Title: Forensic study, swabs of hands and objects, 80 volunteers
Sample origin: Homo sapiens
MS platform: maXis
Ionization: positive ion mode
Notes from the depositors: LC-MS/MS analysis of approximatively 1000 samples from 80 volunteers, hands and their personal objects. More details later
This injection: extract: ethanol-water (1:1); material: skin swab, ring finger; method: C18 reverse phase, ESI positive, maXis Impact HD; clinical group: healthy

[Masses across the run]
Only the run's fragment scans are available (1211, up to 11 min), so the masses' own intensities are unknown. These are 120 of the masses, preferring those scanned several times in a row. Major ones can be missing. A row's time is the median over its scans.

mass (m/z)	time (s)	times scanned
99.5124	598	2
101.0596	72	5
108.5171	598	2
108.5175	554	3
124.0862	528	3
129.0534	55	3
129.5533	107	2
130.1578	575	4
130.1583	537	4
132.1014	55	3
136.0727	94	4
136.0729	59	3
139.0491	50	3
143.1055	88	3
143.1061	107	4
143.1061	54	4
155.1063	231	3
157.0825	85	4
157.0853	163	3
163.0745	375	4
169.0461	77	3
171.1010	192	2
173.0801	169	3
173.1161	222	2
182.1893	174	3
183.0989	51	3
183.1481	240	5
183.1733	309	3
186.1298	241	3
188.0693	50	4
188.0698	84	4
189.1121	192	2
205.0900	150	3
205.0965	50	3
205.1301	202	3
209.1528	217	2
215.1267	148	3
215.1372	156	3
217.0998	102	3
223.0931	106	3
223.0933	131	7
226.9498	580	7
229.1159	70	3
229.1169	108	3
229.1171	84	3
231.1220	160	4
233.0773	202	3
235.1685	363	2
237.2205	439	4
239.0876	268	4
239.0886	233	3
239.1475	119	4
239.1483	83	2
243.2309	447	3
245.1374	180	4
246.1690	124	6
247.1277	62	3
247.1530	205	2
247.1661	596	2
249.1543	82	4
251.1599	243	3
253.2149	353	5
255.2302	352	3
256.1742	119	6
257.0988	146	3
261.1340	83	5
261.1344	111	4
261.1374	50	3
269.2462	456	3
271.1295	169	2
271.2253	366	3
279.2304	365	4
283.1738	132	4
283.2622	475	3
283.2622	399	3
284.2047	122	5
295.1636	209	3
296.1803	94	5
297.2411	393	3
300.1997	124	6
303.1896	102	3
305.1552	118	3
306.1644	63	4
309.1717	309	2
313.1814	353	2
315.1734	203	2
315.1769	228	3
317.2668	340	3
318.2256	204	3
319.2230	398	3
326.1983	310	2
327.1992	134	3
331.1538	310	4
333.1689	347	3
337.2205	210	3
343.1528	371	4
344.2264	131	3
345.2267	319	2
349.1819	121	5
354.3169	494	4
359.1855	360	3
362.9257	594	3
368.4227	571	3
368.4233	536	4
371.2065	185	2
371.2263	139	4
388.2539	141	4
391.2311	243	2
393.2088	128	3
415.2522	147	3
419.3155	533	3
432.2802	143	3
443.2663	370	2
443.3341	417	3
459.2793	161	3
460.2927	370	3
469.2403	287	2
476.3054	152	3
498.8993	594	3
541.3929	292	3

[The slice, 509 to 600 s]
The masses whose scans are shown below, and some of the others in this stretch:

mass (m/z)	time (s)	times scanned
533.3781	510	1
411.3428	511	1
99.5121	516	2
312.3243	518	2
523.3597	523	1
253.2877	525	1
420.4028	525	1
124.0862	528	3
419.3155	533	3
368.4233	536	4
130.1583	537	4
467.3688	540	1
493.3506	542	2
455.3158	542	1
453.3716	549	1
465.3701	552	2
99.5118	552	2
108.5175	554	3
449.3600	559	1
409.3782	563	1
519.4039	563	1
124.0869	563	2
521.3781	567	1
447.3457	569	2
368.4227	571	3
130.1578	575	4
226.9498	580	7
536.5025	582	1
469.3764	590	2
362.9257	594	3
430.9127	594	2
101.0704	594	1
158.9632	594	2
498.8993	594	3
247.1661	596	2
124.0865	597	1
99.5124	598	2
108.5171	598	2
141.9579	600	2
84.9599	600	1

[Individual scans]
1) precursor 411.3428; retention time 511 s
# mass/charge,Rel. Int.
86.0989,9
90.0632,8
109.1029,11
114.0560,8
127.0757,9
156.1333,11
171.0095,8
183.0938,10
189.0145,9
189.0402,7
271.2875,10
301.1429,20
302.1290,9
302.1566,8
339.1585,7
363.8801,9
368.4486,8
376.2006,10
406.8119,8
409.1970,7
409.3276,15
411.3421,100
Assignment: Ion formula probably C23H48NaO4+. This ion alone may not settle the call.

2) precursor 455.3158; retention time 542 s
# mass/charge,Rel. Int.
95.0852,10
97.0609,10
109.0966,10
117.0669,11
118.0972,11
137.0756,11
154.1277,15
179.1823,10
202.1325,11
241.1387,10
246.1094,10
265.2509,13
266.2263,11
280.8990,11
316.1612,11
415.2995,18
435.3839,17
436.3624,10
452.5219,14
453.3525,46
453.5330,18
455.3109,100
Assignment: By mass alone: 118.0972 C4H12N3O+, 95.0852 C7H11+.

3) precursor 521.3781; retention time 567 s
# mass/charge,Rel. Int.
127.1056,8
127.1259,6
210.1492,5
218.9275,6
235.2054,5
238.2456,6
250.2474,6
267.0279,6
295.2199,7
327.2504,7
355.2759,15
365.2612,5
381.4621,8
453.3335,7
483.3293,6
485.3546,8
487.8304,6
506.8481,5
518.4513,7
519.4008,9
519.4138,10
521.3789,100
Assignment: Ion formula probably C29H54NaO6+. This ion alone may not settle the call.

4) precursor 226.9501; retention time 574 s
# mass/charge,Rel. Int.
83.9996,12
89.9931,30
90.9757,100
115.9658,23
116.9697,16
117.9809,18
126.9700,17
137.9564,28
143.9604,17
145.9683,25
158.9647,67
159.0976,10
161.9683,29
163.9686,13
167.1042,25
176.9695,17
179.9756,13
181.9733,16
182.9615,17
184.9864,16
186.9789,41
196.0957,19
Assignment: Likely salt cluster ion. A better scan would help confirm this. Confidence 0.77.

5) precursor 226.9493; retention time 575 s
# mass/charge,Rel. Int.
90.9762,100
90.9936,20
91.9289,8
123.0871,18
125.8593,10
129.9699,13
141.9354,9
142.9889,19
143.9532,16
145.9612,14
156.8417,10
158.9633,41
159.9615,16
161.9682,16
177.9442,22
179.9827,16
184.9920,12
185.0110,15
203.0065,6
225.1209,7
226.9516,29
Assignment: Likely salt cluster ion. A better scan would help confirm this. Confidence 0.73.

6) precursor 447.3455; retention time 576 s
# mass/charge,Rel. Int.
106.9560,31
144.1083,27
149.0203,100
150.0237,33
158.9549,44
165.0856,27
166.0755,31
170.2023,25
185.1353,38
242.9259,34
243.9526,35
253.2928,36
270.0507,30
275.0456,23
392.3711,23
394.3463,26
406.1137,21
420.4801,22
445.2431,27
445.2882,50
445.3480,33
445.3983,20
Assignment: Ion formula probably C28H47O4+. Some main peaks are unassigned, so the spectrum may be mixed.

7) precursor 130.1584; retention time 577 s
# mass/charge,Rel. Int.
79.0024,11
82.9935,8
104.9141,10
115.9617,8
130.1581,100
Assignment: Ion formula probably C8H20N+.

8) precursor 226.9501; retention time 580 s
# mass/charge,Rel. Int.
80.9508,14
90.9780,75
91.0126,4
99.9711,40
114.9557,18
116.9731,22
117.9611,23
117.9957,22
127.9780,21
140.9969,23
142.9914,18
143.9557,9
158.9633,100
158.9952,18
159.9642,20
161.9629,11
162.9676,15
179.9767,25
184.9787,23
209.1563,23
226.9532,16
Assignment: Likely salt cluster ion. A better scan would help confirm this. Confidence 0.78.

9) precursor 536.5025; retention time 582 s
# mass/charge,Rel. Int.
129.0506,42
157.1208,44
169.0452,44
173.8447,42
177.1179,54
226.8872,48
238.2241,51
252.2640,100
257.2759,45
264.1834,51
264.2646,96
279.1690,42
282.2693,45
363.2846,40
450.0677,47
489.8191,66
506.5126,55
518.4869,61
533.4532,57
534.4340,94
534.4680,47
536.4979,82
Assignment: Ion formula probably C34H66NO3+. Some main peaks are unassigned, so the spectrum may be mixed.

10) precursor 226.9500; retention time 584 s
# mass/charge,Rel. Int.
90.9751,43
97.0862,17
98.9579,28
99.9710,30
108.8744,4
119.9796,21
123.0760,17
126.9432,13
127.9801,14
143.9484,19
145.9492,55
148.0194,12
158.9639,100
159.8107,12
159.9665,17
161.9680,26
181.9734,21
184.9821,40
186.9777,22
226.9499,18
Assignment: Likely salt cluster ion. A better scan would help confirm this. Confidence 0.77.

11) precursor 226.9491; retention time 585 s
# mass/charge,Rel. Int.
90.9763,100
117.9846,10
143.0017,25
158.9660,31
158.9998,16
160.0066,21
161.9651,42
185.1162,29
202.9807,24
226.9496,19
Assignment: Likely salt cluster ion. A better scan would help confirm this. Confidence 0.71.

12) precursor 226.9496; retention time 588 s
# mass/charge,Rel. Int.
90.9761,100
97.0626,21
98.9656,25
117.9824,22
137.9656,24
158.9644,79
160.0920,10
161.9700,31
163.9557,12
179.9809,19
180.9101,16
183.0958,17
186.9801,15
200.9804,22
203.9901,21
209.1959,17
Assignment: Likely salt cluster ion. A better scan would help confirm this. Confidence 0.74.

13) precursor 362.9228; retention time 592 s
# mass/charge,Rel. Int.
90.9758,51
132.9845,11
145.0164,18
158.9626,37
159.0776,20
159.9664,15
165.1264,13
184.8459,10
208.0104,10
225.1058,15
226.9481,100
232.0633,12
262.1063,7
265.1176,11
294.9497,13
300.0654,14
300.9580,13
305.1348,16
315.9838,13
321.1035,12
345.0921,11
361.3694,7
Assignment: Likely salt cluster ion. A better scan would help confirm this. Confidence 0.77.

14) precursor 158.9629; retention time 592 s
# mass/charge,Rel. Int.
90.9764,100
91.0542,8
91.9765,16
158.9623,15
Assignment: Likely salt cluster ion. A better scan would help confirm this. Confidence 0.89.

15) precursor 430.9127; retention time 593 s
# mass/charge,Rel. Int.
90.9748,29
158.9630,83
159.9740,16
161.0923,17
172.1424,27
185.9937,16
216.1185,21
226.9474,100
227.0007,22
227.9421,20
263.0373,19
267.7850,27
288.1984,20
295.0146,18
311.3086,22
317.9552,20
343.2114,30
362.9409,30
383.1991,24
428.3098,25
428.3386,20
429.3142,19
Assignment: Likely salt cluster ion. A better scan would help confirm this. Confidence 0.66.

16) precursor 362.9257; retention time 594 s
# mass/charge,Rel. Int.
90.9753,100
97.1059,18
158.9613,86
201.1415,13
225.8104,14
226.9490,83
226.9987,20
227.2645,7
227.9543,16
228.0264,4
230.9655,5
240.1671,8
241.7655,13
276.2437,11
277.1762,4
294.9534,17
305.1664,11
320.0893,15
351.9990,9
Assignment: Likely salt cluster ion. Confidence 0.80.

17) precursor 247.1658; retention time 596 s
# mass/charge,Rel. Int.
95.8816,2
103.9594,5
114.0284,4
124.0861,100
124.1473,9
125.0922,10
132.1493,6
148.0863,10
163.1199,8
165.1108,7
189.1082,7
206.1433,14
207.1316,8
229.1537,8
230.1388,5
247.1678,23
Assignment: Ion formula probably C12H19N6+. A better scan would help confirm this. Confidence 0.90.
Peak formulas, by exact mass: 124.0861 C6H10N3+; 148.0863 C8H10N3+ loss of C4H9N3; 230.1388 C12H16N5+ loss of NH3; 247.1678 precursor

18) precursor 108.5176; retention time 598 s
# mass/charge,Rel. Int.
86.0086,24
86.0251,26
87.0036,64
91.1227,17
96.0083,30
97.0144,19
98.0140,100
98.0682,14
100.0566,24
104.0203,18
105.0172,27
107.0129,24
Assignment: No annotation.

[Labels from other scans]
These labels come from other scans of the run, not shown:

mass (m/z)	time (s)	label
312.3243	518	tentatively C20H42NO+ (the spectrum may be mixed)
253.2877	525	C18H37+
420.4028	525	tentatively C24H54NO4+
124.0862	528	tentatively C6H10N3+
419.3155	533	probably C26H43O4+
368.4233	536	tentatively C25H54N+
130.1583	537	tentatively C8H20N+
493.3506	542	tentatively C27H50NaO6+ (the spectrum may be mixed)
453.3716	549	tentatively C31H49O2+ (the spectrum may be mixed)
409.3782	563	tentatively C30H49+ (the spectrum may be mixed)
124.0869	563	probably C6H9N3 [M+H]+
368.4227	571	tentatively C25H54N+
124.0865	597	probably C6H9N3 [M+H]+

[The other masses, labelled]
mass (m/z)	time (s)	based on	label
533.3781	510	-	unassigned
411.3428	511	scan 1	tentatively C23H48NaO4+
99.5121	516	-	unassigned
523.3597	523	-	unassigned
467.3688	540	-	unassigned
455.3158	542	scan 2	unassigned
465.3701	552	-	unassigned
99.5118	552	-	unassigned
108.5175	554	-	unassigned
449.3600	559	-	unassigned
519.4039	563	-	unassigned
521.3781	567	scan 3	tentatively C29H54NaO6+
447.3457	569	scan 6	tentatively C28H47O4+ (the spectrum may be mixed)
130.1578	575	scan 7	tentatively C8H20N+
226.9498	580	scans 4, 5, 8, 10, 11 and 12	probably a salt cluster ion
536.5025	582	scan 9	tentatively C34H66NO3+ (the spectrum may be mixed)
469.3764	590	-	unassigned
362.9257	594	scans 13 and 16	probably a salt cluster ion
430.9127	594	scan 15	probably a salt cluster ion
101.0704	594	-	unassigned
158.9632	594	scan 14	probably a salt cluster ion
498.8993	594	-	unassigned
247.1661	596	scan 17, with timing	probably [2M+H]+ of the molecule that gives 124.0865 (C6H9N3)
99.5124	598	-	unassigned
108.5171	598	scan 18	unassigned
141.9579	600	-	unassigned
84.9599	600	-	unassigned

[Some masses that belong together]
- At 597 s, 2 masses probably come from one molecule, C6H9N3: 124.0865 [M+H]+ and 247.1661 [2M+H]+.